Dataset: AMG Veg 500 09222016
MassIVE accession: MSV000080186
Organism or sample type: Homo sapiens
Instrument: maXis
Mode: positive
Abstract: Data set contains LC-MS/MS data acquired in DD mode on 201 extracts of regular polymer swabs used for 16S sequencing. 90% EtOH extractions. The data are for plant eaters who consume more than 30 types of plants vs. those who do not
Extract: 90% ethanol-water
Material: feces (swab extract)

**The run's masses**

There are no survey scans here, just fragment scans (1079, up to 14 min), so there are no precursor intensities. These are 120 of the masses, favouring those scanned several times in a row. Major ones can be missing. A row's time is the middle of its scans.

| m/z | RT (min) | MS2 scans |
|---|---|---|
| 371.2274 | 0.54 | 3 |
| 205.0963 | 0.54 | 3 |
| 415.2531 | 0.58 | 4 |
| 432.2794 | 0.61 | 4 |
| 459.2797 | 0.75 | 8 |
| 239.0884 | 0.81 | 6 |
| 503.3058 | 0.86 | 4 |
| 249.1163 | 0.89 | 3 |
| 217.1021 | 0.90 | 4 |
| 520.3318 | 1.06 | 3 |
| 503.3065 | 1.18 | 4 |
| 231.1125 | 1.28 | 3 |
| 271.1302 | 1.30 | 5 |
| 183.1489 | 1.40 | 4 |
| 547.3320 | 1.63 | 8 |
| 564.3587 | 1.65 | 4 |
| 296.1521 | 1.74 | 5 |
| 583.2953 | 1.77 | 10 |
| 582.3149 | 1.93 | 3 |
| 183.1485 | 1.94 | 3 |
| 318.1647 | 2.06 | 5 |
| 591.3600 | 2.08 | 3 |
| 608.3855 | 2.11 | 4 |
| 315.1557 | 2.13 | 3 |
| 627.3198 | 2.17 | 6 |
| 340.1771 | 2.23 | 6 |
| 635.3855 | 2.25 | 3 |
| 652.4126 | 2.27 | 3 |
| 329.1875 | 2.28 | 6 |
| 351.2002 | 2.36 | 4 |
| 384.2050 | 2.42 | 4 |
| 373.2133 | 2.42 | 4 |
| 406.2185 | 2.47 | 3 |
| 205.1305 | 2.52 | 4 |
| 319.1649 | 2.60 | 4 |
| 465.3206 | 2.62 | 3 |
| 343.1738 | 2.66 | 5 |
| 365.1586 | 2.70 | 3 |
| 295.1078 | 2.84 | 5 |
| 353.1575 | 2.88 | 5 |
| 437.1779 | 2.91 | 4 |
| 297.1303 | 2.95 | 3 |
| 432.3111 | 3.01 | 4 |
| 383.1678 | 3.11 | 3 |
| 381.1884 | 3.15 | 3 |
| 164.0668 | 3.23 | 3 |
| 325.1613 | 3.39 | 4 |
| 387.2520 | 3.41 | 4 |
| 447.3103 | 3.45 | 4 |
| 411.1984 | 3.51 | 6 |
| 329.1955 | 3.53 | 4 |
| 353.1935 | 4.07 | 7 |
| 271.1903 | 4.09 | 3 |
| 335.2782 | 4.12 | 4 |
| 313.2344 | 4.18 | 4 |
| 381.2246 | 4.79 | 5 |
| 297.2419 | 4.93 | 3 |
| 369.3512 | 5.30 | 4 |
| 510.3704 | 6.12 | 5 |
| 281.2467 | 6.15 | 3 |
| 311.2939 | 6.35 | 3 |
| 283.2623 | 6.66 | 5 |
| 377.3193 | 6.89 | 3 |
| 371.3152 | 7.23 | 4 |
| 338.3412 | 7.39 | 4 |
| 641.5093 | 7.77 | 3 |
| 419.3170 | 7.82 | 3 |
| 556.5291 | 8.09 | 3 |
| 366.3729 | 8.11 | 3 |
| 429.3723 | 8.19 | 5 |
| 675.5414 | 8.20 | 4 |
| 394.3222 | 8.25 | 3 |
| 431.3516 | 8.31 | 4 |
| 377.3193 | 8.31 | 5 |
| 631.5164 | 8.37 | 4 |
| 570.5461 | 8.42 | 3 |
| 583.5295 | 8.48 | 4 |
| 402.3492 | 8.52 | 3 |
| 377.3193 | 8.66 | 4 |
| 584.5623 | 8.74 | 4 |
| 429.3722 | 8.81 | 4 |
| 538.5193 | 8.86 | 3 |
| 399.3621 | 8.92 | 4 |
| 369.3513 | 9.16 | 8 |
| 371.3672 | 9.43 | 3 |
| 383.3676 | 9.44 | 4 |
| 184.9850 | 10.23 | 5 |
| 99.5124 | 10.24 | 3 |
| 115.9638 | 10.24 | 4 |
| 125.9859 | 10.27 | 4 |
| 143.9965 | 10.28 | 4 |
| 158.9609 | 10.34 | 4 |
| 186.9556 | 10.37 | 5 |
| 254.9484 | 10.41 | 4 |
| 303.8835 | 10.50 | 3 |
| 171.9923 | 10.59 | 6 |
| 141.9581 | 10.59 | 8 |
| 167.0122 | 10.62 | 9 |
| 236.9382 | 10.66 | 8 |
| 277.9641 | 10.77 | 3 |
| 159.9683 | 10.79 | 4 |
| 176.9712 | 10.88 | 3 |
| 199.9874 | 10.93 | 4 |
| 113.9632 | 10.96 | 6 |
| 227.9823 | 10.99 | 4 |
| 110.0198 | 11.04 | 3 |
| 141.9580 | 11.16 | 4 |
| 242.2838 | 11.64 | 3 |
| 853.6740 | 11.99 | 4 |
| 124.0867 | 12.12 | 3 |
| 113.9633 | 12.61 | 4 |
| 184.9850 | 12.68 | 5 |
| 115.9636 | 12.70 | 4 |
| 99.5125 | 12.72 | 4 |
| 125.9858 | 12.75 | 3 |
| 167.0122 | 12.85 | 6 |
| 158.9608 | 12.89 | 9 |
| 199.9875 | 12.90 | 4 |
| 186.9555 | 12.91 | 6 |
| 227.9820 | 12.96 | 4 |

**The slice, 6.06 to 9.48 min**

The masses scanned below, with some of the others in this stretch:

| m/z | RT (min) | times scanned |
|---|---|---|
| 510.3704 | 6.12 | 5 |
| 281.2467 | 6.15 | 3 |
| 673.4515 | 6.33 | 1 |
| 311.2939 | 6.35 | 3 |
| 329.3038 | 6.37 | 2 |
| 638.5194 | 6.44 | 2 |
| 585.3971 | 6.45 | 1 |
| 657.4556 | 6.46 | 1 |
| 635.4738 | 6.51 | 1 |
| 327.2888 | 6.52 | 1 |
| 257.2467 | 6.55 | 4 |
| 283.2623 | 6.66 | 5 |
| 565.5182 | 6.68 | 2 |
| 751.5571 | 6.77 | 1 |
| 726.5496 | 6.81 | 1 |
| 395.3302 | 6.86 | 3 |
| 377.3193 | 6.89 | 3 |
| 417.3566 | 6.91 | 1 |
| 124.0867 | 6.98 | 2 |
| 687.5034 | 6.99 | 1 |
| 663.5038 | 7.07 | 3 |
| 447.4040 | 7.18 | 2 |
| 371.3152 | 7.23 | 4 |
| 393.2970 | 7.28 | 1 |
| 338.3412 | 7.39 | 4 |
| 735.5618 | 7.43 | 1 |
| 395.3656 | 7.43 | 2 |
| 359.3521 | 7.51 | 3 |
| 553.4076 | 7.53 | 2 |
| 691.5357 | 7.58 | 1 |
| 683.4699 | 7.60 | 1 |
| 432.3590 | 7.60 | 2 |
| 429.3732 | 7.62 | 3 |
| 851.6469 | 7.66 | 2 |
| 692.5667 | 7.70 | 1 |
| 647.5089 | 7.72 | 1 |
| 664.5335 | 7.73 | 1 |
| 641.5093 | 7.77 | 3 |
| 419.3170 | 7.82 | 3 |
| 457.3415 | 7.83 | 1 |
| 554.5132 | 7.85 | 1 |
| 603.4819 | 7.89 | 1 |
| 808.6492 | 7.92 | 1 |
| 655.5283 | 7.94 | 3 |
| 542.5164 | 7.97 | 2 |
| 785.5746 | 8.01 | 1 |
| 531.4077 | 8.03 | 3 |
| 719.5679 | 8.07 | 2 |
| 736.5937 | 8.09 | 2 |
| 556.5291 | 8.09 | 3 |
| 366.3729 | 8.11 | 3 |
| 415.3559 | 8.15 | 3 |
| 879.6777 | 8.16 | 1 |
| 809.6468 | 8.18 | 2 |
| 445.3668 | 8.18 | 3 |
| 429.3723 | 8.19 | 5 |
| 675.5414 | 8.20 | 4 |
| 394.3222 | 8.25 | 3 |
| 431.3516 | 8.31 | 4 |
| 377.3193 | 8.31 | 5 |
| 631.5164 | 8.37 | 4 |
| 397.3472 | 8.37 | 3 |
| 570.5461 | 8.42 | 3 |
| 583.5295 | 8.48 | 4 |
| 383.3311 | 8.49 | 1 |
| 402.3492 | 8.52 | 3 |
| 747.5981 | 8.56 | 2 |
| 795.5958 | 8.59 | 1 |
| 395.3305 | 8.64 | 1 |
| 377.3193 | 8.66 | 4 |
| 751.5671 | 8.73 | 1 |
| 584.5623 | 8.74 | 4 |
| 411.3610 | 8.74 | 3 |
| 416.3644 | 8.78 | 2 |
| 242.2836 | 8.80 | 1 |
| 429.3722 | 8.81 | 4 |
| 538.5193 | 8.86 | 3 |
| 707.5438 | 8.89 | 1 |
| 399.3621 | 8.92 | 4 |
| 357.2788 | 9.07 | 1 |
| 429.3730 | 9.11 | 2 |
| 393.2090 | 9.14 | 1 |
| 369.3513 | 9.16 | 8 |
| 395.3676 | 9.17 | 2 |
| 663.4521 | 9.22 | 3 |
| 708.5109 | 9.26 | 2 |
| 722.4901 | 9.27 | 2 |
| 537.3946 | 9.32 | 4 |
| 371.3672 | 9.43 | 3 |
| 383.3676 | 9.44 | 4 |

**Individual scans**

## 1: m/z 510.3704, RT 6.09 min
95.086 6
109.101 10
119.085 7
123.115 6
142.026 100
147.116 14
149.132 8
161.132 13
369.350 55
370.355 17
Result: [M+H]+ of C29H52NO4P; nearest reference CC(C)CCCC(C)C1CCC2C3CC=C4CC(OP(=O)(O)OCCN)CCC4(C)C3CCC12C, or a close isomer.
Annotated peaks:
- 95.086: C7H11+
- 109.101: C8H13+
- 119.085: C9H11+
- 142.026: C2H9NO4P+
- 147.116: C11H15+
- 149.132: C11H17+
- 161.132: C12H17+
- 369.350: C27H45+ loss of C2H8NO4P

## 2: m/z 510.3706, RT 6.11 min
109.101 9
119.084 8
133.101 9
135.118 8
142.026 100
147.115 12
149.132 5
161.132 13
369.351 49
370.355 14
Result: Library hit: CC(C)CCCC(C)C1CCC2C3CC=C4CC(OP(=O)(O)OCCN)CCC4(C)C3CCC12C; C29H52NO4P; [M+H]+. Stereochemistry is not determined.
Annotated peaks:
- 109.101: C8H13+
- 119.084: C9H11+
- 133.101: C10H13+
- 142.026: C2H9NO4P+
- 147.115: C11H15+
- 149.132: C11H17+
- 161.132: C12H17+
- 369.351: C27H45+ from *C1CCC2(C)C(=CCC3C2CCC2(C)C(C(C)CCCC(C)C)CCC32)C1

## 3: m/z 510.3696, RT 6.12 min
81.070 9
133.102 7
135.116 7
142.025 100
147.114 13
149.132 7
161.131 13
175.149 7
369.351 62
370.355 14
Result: C29H52NO4P, [M+H]+, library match (level 2). SMILES CC(C)CCCC(C)C1CCC2C3CC=C4CC(OP(=O)(O)OCCN)CCC4(C)C3CCC12C Stereochemistry is not determined.
Annotated peaks:
- 81.070: C6H9+
- 133.102: C10H13+
- 135.116: C10H15+
- 142.025: C2H9NO4P+
- 149.132: C11H17+
- 369.351: C27H45+ from *C1CCC2(C)C(=CCC3C2CCC2(C)C(C(C)CCCC(C)C)CCC32)C1

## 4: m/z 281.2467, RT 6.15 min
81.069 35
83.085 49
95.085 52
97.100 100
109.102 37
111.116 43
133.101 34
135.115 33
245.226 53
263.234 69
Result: Ion C18H33O2+, likely [M+H]+ of C18H32O2; structure open. Likely class: Fatty Acyls.
Annotated peaks:
- 81.069: C6H9+
- 83.085: C6H11+ loss of C12H22O2
- 95.085: C7H11+ loss of C11H22O2
- 97.100: C7H13+ loss of C11H20O2
- 111.116: C8H15+ loss of C10H18O2
- 133.101: C10H13+
- 135.115: C10H15+ loss of C8H18O2
- 245.226: C18H29+ loss of 2 H2O

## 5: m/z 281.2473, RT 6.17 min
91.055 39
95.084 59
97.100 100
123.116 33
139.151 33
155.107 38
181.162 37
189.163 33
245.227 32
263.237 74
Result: The ion is C18H33O2+. Much of the strong signal is not assigned to this ion.

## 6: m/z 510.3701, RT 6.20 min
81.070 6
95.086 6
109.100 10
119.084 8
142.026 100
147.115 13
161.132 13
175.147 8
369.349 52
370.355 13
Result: C29H52NO4P, [M+H]+, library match (level 2). SMILES CC(C)CCCC(C)C1CCC2C3CC=C4CC(OP(=O)(O)OCCN)CCC4(C)C3CCC12C.
Annotated peaks:
- 81.070: C6H9+
- 95.086: C7H11+
- 142.026: C2H9NO4P+
- 161.132: C12H17+
- 175.147: C13H19+
- 369.349: C27H45+ from *C1CCC2(C)C(=CCC3C2CCC2(C)C(C(C)CCCC(C)C)CCC32)C1

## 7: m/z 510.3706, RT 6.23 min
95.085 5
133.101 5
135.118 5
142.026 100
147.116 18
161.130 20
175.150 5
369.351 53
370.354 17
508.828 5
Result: Likely CC(C)CCCC(C)C1CCC2C3CC=C4CC(OP(=O)(O)OCCN)CCC4(C)C3CCC12C or a close isomer (C29H52NO4P, [M+H]+). Likely class: Steroids and steroid derivatives.
Possible structures for C29H52NO4P [M+H]+ (probability):
- 35% CC(C)CCCC(C)C1CCC2C3CC=C4CC(OP(=O)(O)OCCN)CCC4(C)C3CCC12C
- 65% something else
Annotated peaks:
- 95.085: C7H11+
- 133.101: C10H13+
- 142.026: C2H9NO4P+
- 147.116: C11H15+
- 369.351: C27H45+ loss of C2H8NO4P

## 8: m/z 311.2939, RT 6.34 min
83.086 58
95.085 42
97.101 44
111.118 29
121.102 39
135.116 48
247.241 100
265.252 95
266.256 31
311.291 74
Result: Candidate ion formulas, none certain: C20H39O2+, score 0.72. Top candidate: [M+H]+ of C20H38O2. Assuming C20H39O2+: fragments: 265.252 C18H33O+, 247.241 C18H31+, 135.116 C10H15+, 111.118 C8H15+, 97.101 C7H13+, 95.085 C7H11+, 83.086 C6H11+. Mass differences fit C2H6O to 265.252.

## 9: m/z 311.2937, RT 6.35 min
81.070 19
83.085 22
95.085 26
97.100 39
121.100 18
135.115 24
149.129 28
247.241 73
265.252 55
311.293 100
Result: The ion is C20H39O2+. Likely class: Fatty Acyls. May be an in-source fragment.
Annotated peaks:
- 81.070: C6H9+
- 83.085: C6H11+
- 95.085: C7H11+
- 97.100: C7H13+
- 121.100: C9H13+
- 247.241: C18H31+
- 265.252: C18H33O+ loss of C2H6O
- 311.293: C20H39O2+ precursor

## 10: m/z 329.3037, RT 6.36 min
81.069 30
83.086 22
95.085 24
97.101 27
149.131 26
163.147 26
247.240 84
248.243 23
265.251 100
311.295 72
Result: Ion C20H41O3+, likely [M+H]+ of C20H40O3; structure open. Likely class: Fatty Acyls.
Possible structures for C20H40O3 [M+H]+ (probability):
- 9% ethyl 12-hydroxyoctadecanoate, CCCCCCC(O)CCCCCCCCCCC(=O)OCC
- 7% ethyl 10-hydroxyoctadecanoate, CCCCCCCCC(O)CCCCCCCCC(=O)OCC
- 6% ethyl 9-hydroxyoctadecanoate, CCCCCCCCCC(O)CCCCCCCC(=O)OCC
- 78% something else
Annotated peaks:
- 81.069: C6H9+
- 83.086: C6H11+
- 95.085: C7H11+
- 97.101: C7H13+
- 149.131: C11H17+
- 163.147: C12H19+
- 265.251: C18H33O+

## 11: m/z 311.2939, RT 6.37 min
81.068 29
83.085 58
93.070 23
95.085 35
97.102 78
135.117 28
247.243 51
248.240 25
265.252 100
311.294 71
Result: Comes out with scan 10, and together they fit one molecule, C20H40O3, as [M+H]+ there and [M+H-H2O]+ here. So this ion is probably C20H39O2+.
Annotated peaks:
- 83.085: C6H11+
- 93.070: C7H9+
- 95.085: C7H11+
- 97.102: C7H13+
- 135.117: C10H15+
- 265.252: C18H33O+ loss of C2H6O
- 311.294: C20H39O2+ precursor

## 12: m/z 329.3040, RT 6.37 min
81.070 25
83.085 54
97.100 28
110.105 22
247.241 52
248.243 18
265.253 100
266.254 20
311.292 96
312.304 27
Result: The ion is C20H41O3+. Likely class: Fatty Acyls.
Possible structures for C20H40O3 [M+H]+ (probability):
- 5% methyl 11-methoxyoctadecanoate, CCCCCCCC(CCCCCCCCCC(=O)OC)OC
- 4% methyl 10-methoxyoctadecanoate, CCCCCCCCC(CCCCCCCCC(=O)OC)OC
- 4% methyl 12-methoxyoctadecanoate, CCCCCCC(CCCCCCCCCCC(=O)OC)OC
- 4% ethyl 12-hydroxyoctadecanoate, CCCCCCC(O)CCCCCCCCCCC(=O)OCC
- 4% methyl 13-methoxyoctadecanoate, CCCCCC(CCCCCCCCCCCC(=O)OC)OC
- 79% something else
Annotated peaks:
- 81.070: C6H9+
- 83.085: C6H11+
- 97.100: C7H13+
- 247.241: C18H31+
- 265.253: C18H33O+

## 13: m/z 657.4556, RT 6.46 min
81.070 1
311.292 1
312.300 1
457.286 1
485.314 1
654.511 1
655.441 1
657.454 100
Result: Best ion formula, uncertain: C34H66NaO10+. A better scan would help confirm this.

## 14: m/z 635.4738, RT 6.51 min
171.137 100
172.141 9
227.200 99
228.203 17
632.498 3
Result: [M+H]+ of C34H66O10; a weak lead is CCCCCCCCCCCC(=O)OCCOCCOCCOCCOCCOCCOCCOC(=O)CCCCCCC or something close to it.
Annotated peaks:
- 171.137: C10H19O2+
- 227.200: C14H27O2+

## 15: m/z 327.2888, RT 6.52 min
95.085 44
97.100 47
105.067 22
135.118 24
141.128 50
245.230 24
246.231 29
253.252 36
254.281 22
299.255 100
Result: Best ion formula, uncertain: C20H39O3+. Much of the strong signal is not assigned to this ion.

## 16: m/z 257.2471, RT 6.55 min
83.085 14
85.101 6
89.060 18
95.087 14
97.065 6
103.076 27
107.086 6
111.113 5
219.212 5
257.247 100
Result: The ion is C16H33O2+. Likely class: Fatty Acyls.
Possible structures for C16H32O2 [M+H]+ (probability):
- 25% Methyl pentadecanoate, CCCCCCCCCCCCCCC(=O)OC
- 4% 9,13-dimethyltetradecanoic acid, CC(C)CCCC(C)CCCCCCCC(=O)O
- 3% Ethyl myristate, CCCCCCCCCCCCCC(=O)OCC
- 68% something else
Annotated peaks:
- 83.085: C6H11+ loss of C10H22O2
- 85.101: C6H13+ loss of C10H20O2
- 97.065: C6H9O+
- 103.076: C5H11O2+ loss of C11H22
- 107.086: C8H11+
- 257.247: C16H33O2+ precursor

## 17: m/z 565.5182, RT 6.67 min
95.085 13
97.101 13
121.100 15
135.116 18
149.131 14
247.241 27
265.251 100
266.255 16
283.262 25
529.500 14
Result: The ion is C36H69O4+. Likely class: Fatty Acyls.
Annotated peaks:
- 95.085: C7H11+
- 97.101: C7H13+
- 121.100: C9H13+
- 135.116: C10H15+
- 149.131: C11H17+
- 247.241: C18H31+
- 265.251: C18H33O+
- 283.262: C18H35O2+

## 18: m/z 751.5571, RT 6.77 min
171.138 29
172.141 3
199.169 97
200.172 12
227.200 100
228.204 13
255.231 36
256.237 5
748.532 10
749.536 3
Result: Candidate ion formulas, none certain: C41H75N4O8+, score 0.11. By mass alone: 171.138 C10H19O2+.

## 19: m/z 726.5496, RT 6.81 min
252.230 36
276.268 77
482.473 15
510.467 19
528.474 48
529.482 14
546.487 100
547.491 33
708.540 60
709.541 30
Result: Likely the lipid HexCer 35:3;O3 (C41H75NO9, [M+H]+).
Annotated peaks:
- 276.268: C19H34N+
- 528.474: C35H62NO2+ loss of C6H14O7
- 529.482: C32H65O5+ loss of C9H11NO4
- 546.487: C35H64NO3+ loss of C6H12O6
- 708.540: C41H74NO8+ loss of H2O

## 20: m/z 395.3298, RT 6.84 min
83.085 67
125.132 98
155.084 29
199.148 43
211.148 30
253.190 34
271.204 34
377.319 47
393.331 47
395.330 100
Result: The ion is C28H43O+.

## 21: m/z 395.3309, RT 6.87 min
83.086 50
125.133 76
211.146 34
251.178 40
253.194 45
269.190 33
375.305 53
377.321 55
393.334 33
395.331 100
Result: The ion is C28H43O+. Likely class: Steroids and steroid derivatives.
Possible structures for C28H42O [M+H]+ (probability):
- 35% CC(C)C(C)C=CC(C)C1CC=C2C3=C(CCC21C)C1(C)CCC(O)CC1=CC3
- 65% something else
Annotated peaks:
- 83.086: C6H11+
- 125.133: C9H17+
- 251.178: C19H23+ loss of C9H20O
- 253.194: C19H25+ loss of C9H18O
- 395.331: C28H43O+ precursor

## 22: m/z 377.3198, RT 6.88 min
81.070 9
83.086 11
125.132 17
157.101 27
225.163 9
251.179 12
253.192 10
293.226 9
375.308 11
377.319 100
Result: The ion is C28H41+. Likely class: Steroids and steroid derivatives.
Annotated peaks:
- 81.070: C6H9+
- 83.086: C6H11+
- 125.132: C9H17+
- 157.101: C12H13+
- 225.163: C17H21+ loss of C11H20
- 251.179: C19H23+ loss of C9H18
- 293.226: C22H29+ loss of C6H12
- 377.319: C28H41+ precursor

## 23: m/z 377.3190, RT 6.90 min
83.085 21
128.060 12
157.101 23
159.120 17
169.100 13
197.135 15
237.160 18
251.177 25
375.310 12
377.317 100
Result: The ion is C28H41+. A better scan would help confirm this.

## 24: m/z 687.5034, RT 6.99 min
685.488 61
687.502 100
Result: Candidate ion formulas, none certain: C37H72N2O7P+, score 0.11.

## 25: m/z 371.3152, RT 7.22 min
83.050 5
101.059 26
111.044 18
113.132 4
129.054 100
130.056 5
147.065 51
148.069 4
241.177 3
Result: [M+H]+ of Di(2-ethylhexyl) adipate (C22H42O4); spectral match. CCCCC(CC)COC(=O)CCCCC(=O)OCC(CC)CCCC No standard was run, so an isomer is possible. (Fatty Acyls).
Annotated peaks:
- 101.059: C5H9O2+
- 111.044: C6H7O2+
- 129.054: C6H9O3+
- 147.065: C6H11O4+

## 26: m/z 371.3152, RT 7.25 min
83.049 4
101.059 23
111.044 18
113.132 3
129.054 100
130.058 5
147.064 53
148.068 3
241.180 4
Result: [M+H]+, C22H42O4, CCCCC(CC)COC(=O)CCCCC(=O)OCC(CC)CCCC, Di(2-ethylhexyl) adipate [level 2] No standard was run, so an isomer is possible. Belongs to Lipids and lipid-like molecules > Fatty Acyls.
Annotated peaks:
- 101.059: C5H9O2+
- 111.044: C6H7O2+
- 129.054: C6H9O3+
- 147.064: C6H11O4+
- 241.180: C14H25O3+ from *C(=O)CCCCC(=O)OCC(CC)CCCC

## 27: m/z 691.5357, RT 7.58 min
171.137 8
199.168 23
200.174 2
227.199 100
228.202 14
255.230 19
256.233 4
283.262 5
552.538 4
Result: Candidate ion formulas, none certain: C39H71N4O6+, score 0.15.

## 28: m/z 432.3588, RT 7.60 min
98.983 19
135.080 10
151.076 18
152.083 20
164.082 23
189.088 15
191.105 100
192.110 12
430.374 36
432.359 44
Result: By mass alone: 151.076 C9H11O2+, 135.080 C9H11O+.

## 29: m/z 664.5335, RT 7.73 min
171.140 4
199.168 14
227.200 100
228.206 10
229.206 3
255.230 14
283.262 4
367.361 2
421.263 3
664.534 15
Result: [M+NH4]+ of C36H70O9; a weak lead is CCCCCCCCCCCCCCCC(=O)OCCOCCOCCOCCOCCOCCOC(=O)CCCCCCC or something close to it.
Possible structures for C36H70O9 [M+NH4]+ (probability):
- 25% CCCCCCCCCCCCCCCC(=O)OCCOCCOCCOCCOCCOCCOC(=O)CCCCCCC
- 25% CCCCCCCCCCCC(=O)OCCOCCOCCOCCOCCOCCOC(=O)CCCCCCCCCCC
- 4% CCCCCCCCCCCCCC(=O)OCCOCCOCCOCCOCCOCCOC(=O)CCCCCCCCC (in silico)
- 46% something else
Annotated peaks:
- 199.168: C12H23O2+
- 227.200: C14H27O2+
- 255.230: C16H31O2+
- 283.262: C18H35O2+
- 664.534: C36H74NO9+ precursor

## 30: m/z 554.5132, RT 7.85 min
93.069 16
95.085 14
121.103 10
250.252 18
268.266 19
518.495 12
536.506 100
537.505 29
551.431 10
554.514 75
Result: Ion C34H68NO4+, likely [M+H]+ of C34H67NO4; structure open.

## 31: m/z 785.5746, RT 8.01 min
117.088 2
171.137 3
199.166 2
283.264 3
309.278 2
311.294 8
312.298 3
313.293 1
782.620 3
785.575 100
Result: By mass alone: 171.137 C10H19O2+.

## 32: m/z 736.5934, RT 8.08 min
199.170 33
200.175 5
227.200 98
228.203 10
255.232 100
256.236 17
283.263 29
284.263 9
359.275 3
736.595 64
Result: Ion C40H82NO10+, likely [M+NH4]+ of C40H78O10; structure open. Likely class: Glycerolipids. A better scan would help confirm this.
Possible structures for C40H78O10 [M+NH4]+ (probability):
- 15% CCCCCCCCCCCCCC(=O)OCCOCCOCCOCCOCCOCCOCCOC(=O)CCCCCCCCCCC (in silico)
- 85% something else
Annotated peaks:
- 227.200: C14H27O2+
- 255.232: C16H31O2+
- 283.263: C18H35O2+
- 736.595: C40H82NO10+ precursor

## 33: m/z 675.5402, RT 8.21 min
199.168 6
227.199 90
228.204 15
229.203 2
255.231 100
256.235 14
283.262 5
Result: Best ion formula, uncertain: C38H75O9+. This ion alone may not settle the call.
Annotated peaks:
- 199.168: C12H23O2+
- 227.199: C14H27O2+
- 255.231: C16H31O2+
- 283.262: C18H35O2+

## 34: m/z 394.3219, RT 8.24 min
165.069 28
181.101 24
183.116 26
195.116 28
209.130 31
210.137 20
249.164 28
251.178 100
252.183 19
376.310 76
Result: Unassigned.

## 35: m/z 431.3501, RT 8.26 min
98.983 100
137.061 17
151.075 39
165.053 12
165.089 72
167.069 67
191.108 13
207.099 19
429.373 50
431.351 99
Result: Unassigned.

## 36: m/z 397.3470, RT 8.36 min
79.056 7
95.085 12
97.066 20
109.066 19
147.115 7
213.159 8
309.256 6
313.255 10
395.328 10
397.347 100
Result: Best ion formula, uncertain: C28H45O+. A better scan would help confirm this.

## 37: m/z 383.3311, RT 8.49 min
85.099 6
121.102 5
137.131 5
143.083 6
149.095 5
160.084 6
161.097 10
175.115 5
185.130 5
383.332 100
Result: Best ion formula, uncertain: C27H43O+. A better scan would help confirm this.

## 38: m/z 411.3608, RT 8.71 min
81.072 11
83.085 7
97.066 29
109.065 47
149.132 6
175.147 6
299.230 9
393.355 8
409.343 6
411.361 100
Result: Ion C29H47O+, likely [M+H]+ of C29H46O; structure open.

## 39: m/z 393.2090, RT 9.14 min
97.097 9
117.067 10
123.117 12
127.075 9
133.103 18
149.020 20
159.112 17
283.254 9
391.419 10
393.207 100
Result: By mass alone: 127.075 C7H11O2+, 123.117 C9H15+.

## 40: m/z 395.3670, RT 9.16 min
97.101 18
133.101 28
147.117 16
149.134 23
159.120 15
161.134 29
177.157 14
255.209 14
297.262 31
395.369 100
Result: By mass alone: 133.101 C10H13+, 97.101 C7H13+.

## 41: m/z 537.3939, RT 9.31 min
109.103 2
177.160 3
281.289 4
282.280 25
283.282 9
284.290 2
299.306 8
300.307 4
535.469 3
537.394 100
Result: Best ion formula, uncertain: C35H53O4+. A better scan would help confirm this.

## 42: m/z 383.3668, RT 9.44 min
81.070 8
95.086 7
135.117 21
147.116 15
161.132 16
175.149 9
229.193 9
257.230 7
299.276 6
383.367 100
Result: The ion is C28H47+.

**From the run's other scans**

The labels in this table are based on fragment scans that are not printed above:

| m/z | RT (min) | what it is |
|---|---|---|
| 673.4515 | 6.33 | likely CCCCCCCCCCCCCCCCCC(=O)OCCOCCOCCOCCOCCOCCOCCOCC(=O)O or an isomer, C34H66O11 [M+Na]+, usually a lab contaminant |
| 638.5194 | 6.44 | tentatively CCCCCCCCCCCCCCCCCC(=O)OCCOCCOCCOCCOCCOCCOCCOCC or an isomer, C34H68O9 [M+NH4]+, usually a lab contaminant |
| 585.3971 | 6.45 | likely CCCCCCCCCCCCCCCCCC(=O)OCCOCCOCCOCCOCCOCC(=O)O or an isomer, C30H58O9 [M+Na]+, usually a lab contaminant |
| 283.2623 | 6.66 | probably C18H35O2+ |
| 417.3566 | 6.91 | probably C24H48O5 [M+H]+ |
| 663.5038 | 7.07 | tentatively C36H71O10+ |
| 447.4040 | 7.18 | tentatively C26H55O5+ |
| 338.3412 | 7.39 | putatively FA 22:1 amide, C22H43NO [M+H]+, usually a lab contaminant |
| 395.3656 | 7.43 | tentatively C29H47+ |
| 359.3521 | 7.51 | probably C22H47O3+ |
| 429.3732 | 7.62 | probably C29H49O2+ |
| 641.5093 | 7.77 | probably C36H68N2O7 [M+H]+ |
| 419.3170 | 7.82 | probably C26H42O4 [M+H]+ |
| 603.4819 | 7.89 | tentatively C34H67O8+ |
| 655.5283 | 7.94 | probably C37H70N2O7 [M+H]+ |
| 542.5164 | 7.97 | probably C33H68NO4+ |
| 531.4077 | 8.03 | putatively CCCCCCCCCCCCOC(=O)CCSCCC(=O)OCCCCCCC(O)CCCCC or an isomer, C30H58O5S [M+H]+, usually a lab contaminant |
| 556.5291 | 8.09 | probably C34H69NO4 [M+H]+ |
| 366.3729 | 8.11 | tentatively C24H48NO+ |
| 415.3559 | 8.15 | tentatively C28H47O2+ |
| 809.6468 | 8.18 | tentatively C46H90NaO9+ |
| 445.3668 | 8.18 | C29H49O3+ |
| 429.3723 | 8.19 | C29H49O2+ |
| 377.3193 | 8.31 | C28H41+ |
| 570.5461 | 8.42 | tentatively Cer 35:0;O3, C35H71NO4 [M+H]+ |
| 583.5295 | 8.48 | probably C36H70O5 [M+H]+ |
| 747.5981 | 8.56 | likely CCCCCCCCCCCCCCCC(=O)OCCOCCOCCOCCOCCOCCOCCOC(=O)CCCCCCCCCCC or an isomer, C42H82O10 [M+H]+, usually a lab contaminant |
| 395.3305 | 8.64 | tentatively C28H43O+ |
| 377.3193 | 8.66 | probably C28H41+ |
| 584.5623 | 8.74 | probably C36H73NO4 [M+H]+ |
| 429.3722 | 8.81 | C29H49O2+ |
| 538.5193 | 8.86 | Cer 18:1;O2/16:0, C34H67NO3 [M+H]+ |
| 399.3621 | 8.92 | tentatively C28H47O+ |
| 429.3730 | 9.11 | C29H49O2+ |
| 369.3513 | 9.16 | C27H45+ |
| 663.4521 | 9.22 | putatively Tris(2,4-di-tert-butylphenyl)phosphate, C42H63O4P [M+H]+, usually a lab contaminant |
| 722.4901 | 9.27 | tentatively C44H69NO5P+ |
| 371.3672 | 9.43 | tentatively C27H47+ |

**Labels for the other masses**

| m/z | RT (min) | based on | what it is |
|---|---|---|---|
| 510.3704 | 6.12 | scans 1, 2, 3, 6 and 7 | putatively CC(C)CCCC(C)C1CCC2C3CC=C4CC(OP(=O)(O)OCCN)CCC4(C)C3CCC12C, C29H52NO4P [M+H]+ |
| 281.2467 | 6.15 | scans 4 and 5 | probably C18H32O2 [M+H]+ |
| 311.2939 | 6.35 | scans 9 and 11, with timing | probably [M+H-H2O]+ of the molecule that gives 329.3038 (C20H40O3) |
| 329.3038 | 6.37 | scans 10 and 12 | probably C20H40O3 [M+H]+ |
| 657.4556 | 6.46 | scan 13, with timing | probably [M+Na]+ of the molecule that gives 635.4738 (C34H66O10), usually a lab contaminant |
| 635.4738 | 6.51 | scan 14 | tentatively CCCCCCCCCCCC(=O)OCCOCCOCCOCCOCCOCCOCCOC(=O)CCCCCCC or an isomer, C34H66O10 [M+H]+, usually a lab contaminant |
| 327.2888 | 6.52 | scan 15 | tentatively C20H39O3+ (the spectrum may be mixed) |
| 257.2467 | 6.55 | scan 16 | C16H33O2+ |
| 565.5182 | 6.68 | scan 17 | C36H69O4+ |
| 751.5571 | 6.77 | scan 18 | unassigned |
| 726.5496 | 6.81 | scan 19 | likely HexCer 35:3;O3, C41H75NO9 [M+H]+ |
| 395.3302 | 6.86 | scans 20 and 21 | probably C28H43O+ |
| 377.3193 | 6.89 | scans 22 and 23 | C28H41+ |
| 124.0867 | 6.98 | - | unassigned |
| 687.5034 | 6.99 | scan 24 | unassigned |
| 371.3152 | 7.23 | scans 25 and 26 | putatively Di(2-ethylhexyl) adipate, C22H42O4 [M+H]+, usually a lab contaminant |
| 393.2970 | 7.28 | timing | probably [M+Na]+ of the molecule that gives 371.3152 (putatively Di(2-ethylhexyl) adipate), usually a lab contaminant |
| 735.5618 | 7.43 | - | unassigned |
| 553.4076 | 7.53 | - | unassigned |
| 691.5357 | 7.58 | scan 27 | unassigned |
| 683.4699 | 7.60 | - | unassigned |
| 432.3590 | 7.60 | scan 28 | unassigned |
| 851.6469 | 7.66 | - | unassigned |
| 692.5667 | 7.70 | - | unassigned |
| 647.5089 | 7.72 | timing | probably [M+H]+ of the molecule that gives 664.5335 (C36H70O9), usually a lab contaminant |
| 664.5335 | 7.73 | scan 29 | tentatively CCCCCCCCCCCCCCCC(=O)OCCOCCOCCOCCOCCOCCOC(=O)CCCCCCC or an isomer, C36H70O9 [M+NH4]+, usually a lab contaminant |
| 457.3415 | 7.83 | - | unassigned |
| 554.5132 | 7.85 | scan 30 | probably C34H67NO4 [M+H]+ |
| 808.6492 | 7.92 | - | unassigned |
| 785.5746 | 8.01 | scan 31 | unassigned |
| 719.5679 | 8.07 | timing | probably [M+H]+ of the molecule that gives 736.5937 (C40H78O10) |
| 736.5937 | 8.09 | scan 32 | probably C40H78O10 [M+NH4]+ |
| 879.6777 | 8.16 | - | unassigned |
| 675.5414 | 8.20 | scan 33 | tentatively C38H75O9+ |
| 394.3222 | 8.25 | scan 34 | unassigned |
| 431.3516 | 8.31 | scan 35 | unassigned |
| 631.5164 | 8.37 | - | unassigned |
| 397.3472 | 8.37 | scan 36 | tentatively C28H45O+ |
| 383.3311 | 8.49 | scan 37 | tentatively C27H43O+ |
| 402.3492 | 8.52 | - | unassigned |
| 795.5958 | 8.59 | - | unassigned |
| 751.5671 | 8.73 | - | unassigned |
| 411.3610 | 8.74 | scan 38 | probably C29H46O [M+H]+ |
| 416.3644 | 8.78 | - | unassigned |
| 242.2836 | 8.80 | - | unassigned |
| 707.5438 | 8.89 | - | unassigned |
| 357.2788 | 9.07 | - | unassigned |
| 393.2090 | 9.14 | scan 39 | unassigned |
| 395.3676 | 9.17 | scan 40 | unassigned |
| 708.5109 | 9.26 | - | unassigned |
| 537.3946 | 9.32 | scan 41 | tentatively C35H53O4+ |
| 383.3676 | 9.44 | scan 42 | probably C28H47+ |

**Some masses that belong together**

- At 6.37 min, 2 masses probably come from one molecule, C20H40O3: 329.3038 [M+H]+ and 311.2939 [M+H-H2O]+.
- At 6.51 min, 2 masses probably come from one molecule, tentatively CCCCCCCCCCCC(=O)OCCOCCOCCOCCOCCOCCOCCOC(=O)CCCCCCC or an isomer (C34H66O10), usually a lab contaminant: 635.4738 [M+H]+ and 657.4556 [M+Na]+.
- At 7.23 min, 2 masses probably come from one molecule, putatively Di(2-ethylhexyl) adipate (C22H42O4), usually a lab contaminant: 371.3152 [M+H]+ and 393.2970 [M+Na]+.
- At 7.73 min, 2 masses probably come from one molecule, tentatively CCCCCCCCCCCCCCCC(=O)OCCOCCOCCOCCOCCOCCOC(=O)CCCCCCC or an isomer (C36H70O9), usually a lab contaminant: 664.5335 [M+NH4]+ and 647.5089 [M+H]+.
- At 8.09 min, 2 masses probably come from one molecule, C40H78O10: 736.5937 [M+NH4]+ and 719.5679 [M+H]+.